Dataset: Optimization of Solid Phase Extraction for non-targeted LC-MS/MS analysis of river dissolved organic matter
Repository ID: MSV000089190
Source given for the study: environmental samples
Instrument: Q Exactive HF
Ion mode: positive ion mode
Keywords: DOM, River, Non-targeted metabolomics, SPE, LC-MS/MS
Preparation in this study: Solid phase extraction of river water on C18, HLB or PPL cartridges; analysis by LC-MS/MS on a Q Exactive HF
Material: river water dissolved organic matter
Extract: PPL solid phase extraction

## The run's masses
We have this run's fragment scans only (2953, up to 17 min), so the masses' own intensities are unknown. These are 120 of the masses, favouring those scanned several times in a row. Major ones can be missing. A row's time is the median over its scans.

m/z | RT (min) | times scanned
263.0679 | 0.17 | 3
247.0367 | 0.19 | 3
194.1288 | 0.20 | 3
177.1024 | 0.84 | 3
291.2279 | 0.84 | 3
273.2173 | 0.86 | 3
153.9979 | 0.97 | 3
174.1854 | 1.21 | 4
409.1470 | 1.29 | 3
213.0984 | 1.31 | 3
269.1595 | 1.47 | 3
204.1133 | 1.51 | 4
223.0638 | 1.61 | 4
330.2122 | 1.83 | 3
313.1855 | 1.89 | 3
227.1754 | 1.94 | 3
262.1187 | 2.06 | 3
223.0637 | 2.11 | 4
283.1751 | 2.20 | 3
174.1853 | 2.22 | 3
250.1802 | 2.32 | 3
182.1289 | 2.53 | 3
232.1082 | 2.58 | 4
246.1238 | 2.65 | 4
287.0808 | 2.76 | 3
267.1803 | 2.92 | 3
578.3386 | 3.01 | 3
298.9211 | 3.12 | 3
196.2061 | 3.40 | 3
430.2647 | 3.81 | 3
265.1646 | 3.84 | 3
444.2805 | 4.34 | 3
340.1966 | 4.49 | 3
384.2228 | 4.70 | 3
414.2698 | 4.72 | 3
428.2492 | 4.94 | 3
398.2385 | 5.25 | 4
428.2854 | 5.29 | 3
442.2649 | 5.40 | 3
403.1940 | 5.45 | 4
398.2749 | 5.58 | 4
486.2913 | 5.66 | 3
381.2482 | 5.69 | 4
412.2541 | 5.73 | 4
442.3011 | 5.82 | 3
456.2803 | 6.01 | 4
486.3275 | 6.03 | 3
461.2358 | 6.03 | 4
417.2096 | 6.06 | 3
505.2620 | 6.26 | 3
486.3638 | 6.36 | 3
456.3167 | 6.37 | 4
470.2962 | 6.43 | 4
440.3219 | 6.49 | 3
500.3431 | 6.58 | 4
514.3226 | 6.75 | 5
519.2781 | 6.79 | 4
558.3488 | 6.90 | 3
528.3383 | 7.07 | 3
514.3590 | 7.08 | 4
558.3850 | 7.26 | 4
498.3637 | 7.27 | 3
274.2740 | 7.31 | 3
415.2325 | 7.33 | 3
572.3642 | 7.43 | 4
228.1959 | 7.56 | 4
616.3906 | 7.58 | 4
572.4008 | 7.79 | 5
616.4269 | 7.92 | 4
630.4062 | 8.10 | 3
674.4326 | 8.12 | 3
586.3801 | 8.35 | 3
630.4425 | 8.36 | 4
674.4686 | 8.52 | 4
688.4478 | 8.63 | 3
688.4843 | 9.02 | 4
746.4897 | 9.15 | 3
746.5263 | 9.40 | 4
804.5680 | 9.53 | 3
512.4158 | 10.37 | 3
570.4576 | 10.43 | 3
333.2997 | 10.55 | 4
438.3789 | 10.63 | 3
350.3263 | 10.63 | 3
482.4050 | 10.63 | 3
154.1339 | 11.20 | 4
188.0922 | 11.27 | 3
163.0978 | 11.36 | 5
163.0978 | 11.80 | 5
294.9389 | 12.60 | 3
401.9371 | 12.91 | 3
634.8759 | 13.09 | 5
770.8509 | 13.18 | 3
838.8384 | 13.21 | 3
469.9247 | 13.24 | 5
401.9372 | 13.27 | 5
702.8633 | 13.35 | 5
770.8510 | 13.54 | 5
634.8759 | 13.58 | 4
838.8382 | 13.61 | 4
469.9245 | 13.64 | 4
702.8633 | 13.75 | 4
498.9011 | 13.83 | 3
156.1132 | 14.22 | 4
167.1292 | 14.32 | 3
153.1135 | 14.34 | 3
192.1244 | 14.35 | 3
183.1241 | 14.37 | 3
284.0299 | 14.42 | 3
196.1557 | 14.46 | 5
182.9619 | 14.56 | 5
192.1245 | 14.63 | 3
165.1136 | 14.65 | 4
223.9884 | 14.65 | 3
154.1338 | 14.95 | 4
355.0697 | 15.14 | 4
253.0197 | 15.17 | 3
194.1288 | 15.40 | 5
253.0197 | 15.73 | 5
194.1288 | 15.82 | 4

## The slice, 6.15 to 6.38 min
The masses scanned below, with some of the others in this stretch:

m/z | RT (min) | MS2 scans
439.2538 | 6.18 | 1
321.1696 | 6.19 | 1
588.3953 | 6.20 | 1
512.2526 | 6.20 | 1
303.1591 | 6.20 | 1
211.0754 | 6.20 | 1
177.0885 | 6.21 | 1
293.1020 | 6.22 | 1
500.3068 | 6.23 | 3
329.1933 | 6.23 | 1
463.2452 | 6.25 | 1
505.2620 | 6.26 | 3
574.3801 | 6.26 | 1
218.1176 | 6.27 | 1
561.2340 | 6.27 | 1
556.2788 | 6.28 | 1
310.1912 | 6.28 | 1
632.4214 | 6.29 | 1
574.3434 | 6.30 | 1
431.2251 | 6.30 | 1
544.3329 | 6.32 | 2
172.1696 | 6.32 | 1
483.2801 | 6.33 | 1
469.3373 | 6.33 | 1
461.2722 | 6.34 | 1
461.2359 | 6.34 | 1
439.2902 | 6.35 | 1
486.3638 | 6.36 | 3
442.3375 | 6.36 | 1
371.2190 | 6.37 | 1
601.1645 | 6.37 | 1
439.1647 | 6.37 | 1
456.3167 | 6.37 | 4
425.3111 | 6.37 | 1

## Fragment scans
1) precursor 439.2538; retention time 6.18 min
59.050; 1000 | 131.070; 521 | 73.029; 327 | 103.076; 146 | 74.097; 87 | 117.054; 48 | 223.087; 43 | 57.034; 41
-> Best ion formula, uncertain: C20H39O10+.
Peaks: 131.070: C6H11O3+ | 117.054: C5H9O3+ | 103.076: C5H11O2+ | 73.029: C3H5O2+ | 59.050: C3H7O+ | 57.034: C3H5O+

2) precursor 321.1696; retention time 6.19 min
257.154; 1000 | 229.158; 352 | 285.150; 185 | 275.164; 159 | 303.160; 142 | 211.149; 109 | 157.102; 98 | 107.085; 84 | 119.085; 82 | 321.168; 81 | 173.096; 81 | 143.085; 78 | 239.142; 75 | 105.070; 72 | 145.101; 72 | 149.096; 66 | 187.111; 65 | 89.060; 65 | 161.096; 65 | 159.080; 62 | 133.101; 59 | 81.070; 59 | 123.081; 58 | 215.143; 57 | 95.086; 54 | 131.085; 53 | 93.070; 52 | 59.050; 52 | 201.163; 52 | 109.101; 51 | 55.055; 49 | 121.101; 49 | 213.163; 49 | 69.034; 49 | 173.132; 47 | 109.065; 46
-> Ion C18H25O5+, likely [M+H]+ of C18H24O5; structure open.
Peaks: 321.168: precursor | 303.160: C18H23O4+ (loss of H2O) | 285.150: C18H21O3+ (loss of 2 H2O) | 275.164: C17H23O3+ (loss of CH2O2) | 257.154: C17H21O2+ (loss of CH2O2 + H2O) | 229.158: C16H21O+ (loss of C2H4O4) | 215.143: C15H19O+ | 211.149: C16H19+ | 201.163: C15H21+ | 173.132: C13H17+ | 173.096: C12H13O+ | 161.096: C11H13O+ | 159.080: C11H11O+ | 157.102: C12H13+ | 149.096: C10H13O+ | 145.101: C11H13+ | 143.085: C11H11+ | 133.101: C10H13+ | 131.085: C10H11+ | 123.081: C8H11O+ | 121.101: C9H13+ | 119.085: C9H11+ | 109.101: C8H13+ | 109.065: C7H9O+ | 107.085: C8H11+ | 105.070: C8H9+ | 95.086: C7H11+ | 93.070: C7H9+ | 81.070: C6H9+ | 69.034: C4H5O+ | 59.050: C3H7O+ | 55.055: C4H7+

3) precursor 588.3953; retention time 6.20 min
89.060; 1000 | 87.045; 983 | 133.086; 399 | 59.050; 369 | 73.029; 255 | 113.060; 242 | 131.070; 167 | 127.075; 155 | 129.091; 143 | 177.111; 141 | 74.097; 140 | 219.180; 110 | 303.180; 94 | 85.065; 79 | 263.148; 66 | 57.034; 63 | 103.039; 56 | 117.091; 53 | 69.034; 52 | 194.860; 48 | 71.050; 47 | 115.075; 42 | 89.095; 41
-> Ion C27H58NO12+, likely [M+NH4]+ of C27H54O12; structure open. Likely class: Carboxylic acids and derivatives.
Peaks: 303.180: C15H27O6+ | 177.111: C8H17O4+ | 133.086: C6H13O3+ | 131.070: C6H11O3+ | 129.091: C7H13O2+ | 127.075: C7H11O2+ | 117.091: C6H13O2+ | 115.075: C6H11O2+ | 113.060: C6H9O2+ | 103.039: C4H7O3+ | 89.060: C4H9O2+ | 87.045: C4H7O2+ | 85.065: C5H9O+ | 73.029: C3H5O2+ | 71.050: C4H7O+ | 69.034: C4H5O+ | 59.050: C3H7O+ | 57.034: C3H5O+

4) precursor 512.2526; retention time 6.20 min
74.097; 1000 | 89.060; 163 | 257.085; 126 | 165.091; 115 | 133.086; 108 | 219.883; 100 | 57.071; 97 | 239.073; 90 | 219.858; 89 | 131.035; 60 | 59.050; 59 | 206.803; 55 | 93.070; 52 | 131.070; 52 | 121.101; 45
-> Fragments with one fitting formula: 165.091 C10H13O2+, 133.086 C6H13O3+, 131.070 C6H11O3+, 131.035 C5H7O4+, 93.070 C7H9+, 89.060 C4H9O2+. Commonly read as 89.060 (polyethylene glycol unit), though other structures fit. No confident formula. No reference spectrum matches.

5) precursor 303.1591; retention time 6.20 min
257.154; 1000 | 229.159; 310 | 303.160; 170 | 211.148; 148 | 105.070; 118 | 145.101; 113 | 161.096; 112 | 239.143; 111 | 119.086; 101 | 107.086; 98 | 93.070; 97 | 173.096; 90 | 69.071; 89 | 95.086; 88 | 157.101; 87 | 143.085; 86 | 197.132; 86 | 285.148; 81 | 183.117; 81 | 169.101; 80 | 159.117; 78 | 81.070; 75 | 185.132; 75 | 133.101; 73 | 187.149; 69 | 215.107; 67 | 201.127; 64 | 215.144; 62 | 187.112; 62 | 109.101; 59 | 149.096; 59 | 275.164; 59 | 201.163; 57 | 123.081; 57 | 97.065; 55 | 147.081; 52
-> Comes out with scan 2, and the two masses fit one molecule, C18H24O5, as [M+H]+ there and [M+H-H2O]+ here. That would make the ion C18H23O4+.
Peaks: 303.160: precursor | 257.154: C17H21O2+ (loss of CH2O2) | 239.143: C17H19O+ (loss of CH2O2 + H2O) | 229.159: C16H21O+ (loss of C2H2O3) | 215.144: C15H19O+ (loss of C3H4O3) | 215.107: C14H15O2+ (loss of C4H8O2) | 211.148: C16H19+ (loss of C2H4O4) | 201.127: C14H17O+ | 197.132: C15H17+ | 187.149: C14H19+ | 187.112: C13H15O+ | 183.117: C14H15+ | 173.096: C12H13O+ | 161.096: C11H13O+ | 159.117: C12H15+ | 157.101: C12H13+ | 149.096: C10H13O+ | 147.081: C10H11O+ | 145.101: C11H13+ | 143.085: C11H11+ | 133.101: C10H13+ | 123.081: C8H11O+ | 119.086: C9H11+ | 109.101: C8H13+ | 107.086: C8H11+ | 105.070: C8H9+ | 95.086: C7H11+ | 93.070: C7H9+ | 81.070: C6H9+ | 69.071: C5H9+

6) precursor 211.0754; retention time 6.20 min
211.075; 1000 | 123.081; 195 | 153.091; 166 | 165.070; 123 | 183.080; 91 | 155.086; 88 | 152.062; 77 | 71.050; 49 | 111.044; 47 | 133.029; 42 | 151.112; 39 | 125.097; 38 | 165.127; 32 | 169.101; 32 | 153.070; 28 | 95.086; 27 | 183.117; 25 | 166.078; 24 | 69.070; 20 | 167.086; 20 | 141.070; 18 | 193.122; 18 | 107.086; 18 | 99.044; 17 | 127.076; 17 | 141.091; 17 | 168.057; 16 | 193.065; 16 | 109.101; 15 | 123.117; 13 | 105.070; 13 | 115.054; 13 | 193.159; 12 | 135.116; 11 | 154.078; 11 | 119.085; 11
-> Composition C14H11O2+; not identified further.

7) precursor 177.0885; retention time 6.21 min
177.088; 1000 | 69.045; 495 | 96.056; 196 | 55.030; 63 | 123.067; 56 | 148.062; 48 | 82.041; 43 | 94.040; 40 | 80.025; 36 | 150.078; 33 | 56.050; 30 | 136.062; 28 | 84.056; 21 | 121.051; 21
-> Ion C7H9N6+, likely [M+H]+ of C7H8N6; structure open.
Peaks: 177.088: precursor | 150.078: C6H8N5+ (loss of HCN) | 148.062: C6H6N5+ (loss of CH3N) | 136.062: C5H6N5+ (loss of C2H3N) | 123.067: C5H7N4+ (loss of C2H2N2) | 121.051: C5H5N4+ (loss of C2H4N2) | 96.056: C4H6N3+ (loss of C3H3N3) | 94.040: C4H4N3+ (loss of C3H5N3) | 84.056: C3H6N3+ (loss of C4H3N3) | 82.041: C3H4N3+ (loss of C4H5N3) | 80.025: C3H2N3+ (loss of C4H7N3) | 69.045: C3H5N2+ | 56.050: C3H6N+ | 55.030: C2H3N2+

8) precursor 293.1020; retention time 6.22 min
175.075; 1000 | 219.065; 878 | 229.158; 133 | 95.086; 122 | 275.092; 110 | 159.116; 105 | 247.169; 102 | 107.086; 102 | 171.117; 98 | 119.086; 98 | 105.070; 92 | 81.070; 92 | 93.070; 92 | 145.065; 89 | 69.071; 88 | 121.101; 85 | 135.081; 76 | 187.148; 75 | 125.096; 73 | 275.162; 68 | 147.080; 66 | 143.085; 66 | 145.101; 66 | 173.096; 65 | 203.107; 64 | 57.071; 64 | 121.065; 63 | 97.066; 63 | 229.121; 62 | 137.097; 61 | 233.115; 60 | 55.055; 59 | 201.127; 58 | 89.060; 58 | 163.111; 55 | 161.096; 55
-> Composition C15H17O6+; not identified further.
Peaks: 275.092: C15H15O5+ (loss of H2O) | 219.065: C12H11O4+ (loss of C3H6O2) | 203.107: C13H15O2+ (loss of C2H2O4) | 175.075: C11H11O2+ | 173.096: C12H13O+ | 171.117: C13H15+ | 163.111: C11H15O+ | 161.096: C11H13O+ | 159.116: C12H15+ | 145.101: C11H13+ | 145.065: C10H9O+ | 143.085: C11H11+ | 137.097: C9H13O+ | 135.081: C9H11O+ | 125.096: C8H13O+ | 121.101: C9H13+ | 121.065: C8H9O+ | 119.086: C9H11+ | 107.086: C8H11+ | 105.070: C8H9+ | 97.066: C6H9O+ | 95.086: C7H11+ | 93.070: C7H9+ | 89.060: C4H9O2+ | 81.070: C6H9+ | 69.071: C5H9+ | 57.071: C4H9+ | 55.055: C4H7+

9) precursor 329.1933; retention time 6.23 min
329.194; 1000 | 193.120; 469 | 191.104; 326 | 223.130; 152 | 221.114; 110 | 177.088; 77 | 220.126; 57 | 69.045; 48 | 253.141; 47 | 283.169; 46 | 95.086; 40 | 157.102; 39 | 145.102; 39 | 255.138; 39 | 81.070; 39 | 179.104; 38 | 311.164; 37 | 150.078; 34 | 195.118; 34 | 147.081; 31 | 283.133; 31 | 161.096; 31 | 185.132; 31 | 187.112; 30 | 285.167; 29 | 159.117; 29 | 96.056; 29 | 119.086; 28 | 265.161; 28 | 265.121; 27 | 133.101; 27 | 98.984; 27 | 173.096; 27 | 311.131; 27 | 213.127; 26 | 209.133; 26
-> Fragments with one fitting formula: 173.096 C12H13O+, 159.117 C12H15+, 157.102 C12H13+, 150.078 C6H8N5+, 145.102 C11H13+, 133.101 C10H13+, 119.086 C9H11+, 96.056 C4H6N3+, 95.086 C7H11+, 81.070 C6H9+. Candidate ion formulas, none certain: C13H25N6O4+, score 0.16. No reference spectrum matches.

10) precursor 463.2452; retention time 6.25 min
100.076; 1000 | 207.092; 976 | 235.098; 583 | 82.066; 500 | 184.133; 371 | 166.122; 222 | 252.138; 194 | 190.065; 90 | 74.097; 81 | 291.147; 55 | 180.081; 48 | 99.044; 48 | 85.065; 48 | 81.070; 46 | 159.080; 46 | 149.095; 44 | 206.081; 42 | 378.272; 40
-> Ion C25H31N6O3+, likely [M+H]+ of C25H30N6O3; structure open.
Peaks: 252.138: C17H18NO+ | 235.098: C14H11N4+ | 207.092: C14H11N2+ | 206.081: C11H12NO3+ | 190.065: C14H8N+ | 184.133: C10H18NO2+ | 180.081: C13H10N+ | 166.122: C10H16NO+ | 159.080: C11H11O+ | 100.076: C5H10NO+ | 99.044: C5H7O2+ | 85.065: C5H9O+ | 82.066: C5H8N+ | 81.070: C6H9+ | 74.097: C4H12N+

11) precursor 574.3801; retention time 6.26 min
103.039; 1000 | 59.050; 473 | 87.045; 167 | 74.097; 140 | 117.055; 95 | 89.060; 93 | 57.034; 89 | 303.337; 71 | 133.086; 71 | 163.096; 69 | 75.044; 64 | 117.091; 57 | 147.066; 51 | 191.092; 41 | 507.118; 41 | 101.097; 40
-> Ion C26H56NO12+, likely [M+NH4]+ of C26H52O12; structure open. Likely class: Carboxylic acids and derivatives.
Peaks: 191.092: C8H15O5+ | 147.066: C6H11O4+ | 133.086: C6H13O3+ | 117.091: C6H13O2+ | 117.055: C5H9O3+ | 103.039: C4H7O3+ | 101.097: C6H13O+ | 89.060: C4H9O2+ | 87.045: C4H7O2+ | 75.044: C3H7O2+ | 59.050: C3H7O+ | 57.034: C3H5O+

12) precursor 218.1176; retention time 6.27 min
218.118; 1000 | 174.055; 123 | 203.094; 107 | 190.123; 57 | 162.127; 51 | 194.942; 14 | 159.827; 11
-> Likely 7-(diethylamino)-1-benzopyran-2-one, CCN(CC)c1ccc2ccc(=O)oc2c1 (C13H15NO2, [M+H]+). Likely class: Coumarins and derivatives.
Ranked candidates for C13H15NO2 [M+H]+: 7-(diethylamino)-1-benzopyran-2-one, CCN(CC)c1ccc2ccc(=O)oc2c1, p=77% | not listed, p=23%
Peaks: 218.118: precursor | 203.094: C12H13NO2+• | 190.123: C12H16NO+ (loss of CO) | 174.055: C10H8NO2+ (loss of C3H8) | 162.127: C11H16N+ (loss of C2O2)

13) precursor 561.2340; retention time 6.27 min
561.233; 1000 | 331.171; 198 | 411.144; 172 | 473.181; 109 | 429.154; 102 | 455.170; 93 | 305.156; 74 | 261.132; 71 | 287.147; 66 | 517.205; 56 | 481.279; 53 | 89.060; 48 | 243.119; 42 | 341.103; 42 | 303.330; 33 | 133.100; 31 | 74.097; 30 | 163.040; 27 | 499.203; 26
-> Fragments with one fitting formula: 89.060 C4H9O2+, 74.097 C4H12N+. Commonly read as 89.060 (polyethylene glycol unit), though other structures fit. No confident formula. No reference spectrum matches.

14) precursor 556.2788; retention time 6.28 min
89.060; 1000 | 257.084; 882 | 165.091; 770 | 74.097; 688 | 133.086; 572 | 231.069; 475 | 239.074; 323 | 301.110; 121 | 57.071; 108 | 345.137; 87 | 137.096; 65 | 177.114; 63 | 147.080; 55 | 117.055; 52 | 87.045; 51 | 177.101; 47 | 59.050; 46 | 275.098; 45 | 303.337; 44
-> Fragments with one fitting formula: 137.096 C9H13O+, 133.086 C6H13O3+, 117.055 C5H9O3+, 89.060 C4H9O2+. Commonly read as 133.086 (polyethylene glycol unit), 89.060 (polyethylene glycol unit), though other structures fit. Candidate ion formulas, none certain: C24H46NO11S+, score 0.22. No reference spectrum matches.

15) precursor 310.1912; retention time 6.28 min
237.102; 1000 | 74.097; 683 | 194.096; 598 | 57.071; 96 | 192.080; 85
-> Best ion formula, uncertain: C19H24N3O+.
Peaks: 237.102: C15H13N2O+ (loss of C4H11N) | 194.096: C14H12N+ | 192.080: C14H10N+ | 74.097: C4H12N+ | 57.071: C4H9+

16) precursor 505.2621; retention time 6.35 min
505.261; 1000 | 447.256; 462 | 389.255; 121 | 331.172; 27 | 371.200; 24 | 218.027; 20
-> Ion C22H42NaO11+, likely [M+Na]+ of C22H42O11; structure open. This scan alone may not settle the call.
Ranked candidates for C22H42O11 [M+Na]+: C=CCOCCOCCOCCOCCOCCOCCOCCOCCOCCC(=O)O, p=34% | CCCCCC(=O)OCCOCCOCCOCCOCCOCCOCCOCC(=O)O, p=14% | O=C(O)CCOCCOCCOCCOCCOCCOCCOCCOC1CCCCO1, p=6% | not listed, p=46%
Peaks: 505.261: precursor | 447.256: C20H40NaO9+ (loss of C2H2O2)

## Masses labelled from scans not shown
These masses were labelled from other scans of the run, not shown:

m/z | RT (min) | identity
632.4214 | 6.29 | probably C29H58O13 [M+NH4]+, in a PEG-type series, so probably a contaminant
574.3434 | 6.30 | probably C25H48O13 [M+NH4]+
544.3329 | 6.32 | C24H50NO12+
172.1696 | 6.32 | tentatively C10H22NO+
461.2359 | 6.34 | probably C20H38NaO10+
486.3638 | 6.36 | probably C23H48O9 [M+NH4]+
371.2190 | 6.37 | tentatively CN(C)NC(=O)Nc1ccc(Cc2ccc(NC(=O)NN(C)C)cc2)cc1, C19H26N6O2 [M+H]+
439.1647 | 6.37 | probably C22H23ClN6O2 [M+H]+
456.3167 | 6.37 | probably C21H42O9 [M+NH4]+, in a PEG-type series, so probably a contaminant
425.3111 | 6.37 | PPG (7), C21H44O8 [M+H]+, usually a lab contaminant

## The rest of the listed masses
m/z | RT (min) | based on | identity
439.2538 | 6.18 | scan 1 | tentatively C20H39O10+
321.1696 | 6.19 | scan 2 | probably C18H24O5 [M+H]+
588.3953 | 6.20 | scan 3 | probably C27H54O12 [M+NH4]+, in a PEG-type series, so probably a contaminant
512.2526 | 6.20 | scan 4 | unknown
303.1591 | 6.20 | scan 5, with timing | probably [M+H-H2O]+ of the molecule that gives 321.1696 (C18H24O5)
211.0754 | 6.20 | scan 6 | probably C14H11O2+
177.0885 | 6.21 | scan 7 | probably C7H8N6 [M+H]+
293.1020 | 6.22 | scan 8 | C15H17O6+
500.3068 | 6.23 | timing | probably [M+NH4]+ of the molecule that gives 505.2620 (C22H42O11)
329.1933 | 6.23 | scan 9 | unknown
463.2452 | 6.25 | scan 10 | probably C25H30N6O3 [M+H]+
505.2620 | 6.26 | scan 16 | probably C22H42O11 [M+Na]+
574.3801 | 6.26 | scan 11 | probably C26H52O12 [M+NH4]+, in a PEG-type series, so probably a contaminant
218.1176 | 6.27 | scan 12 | likely 7-(diethylamino)-1-benzopyran-2-one, C13H15NO2 [M+H]+
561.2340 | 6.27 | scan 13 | unknown
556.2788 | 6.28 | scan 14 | unknown
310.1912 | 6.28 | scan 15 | tentatively C19H24N3O+
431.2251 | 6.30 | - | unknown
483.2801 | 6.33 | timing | probably [M+H]+ of the molecule that gives 505.2620 (C22H42O11)
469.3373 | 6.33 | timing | probably [M+H]+ of the molecule that gives 486.3638 (C23H48O9)
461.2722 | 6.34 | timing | probably [M+Na]+ of the molecule that gives 456.3167 (C21H42O9), in a PEG-type series, so probably a contaminant
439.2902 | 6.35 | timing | probably [M+H]+ of the molecule that gives 456.3167 (C21H42O9), in a PEG-type series, so probably a contaminant
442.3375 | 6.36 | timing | probably [M+NH4]+ of the molecule that gives 425.3111 (PPG (7)), usually a lab contaminant
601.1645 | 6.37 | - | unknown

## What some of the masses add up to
- At 6.19 min, 2 masses probably come from one molecule, C18H24O5: 321.1696 [M+H]+ and 303.1591 [M+H-H2O]+.
- At 6.26 min, 3 masses probably come from one molecule, C22H42O11: 505.2620 [M+Na]+, 483.2801 [M+H]+ and 500.3068 [M+NH4]+.
- At 6.36 min, 2 masses probably come from one molecule, C23H48O9: 486.3638 [M+NH4]+ and 469.3373 [M+H]+.
- At 6.37 min, 3 masses probably come from one molecule, C21H42O9, in a PEG-type series, so probably a contaminant: 456.3167 [M+NH4]+, 439.2902 [M+H]+ and 461.2722 [M+Na]+.
- At 6.37 min, 2 masses probably come from one molecule, PPG (7) (C21H44O8), usually a lab contaminant: 425.3111 [M+H]+ and 442.3375 [M+NH4]+.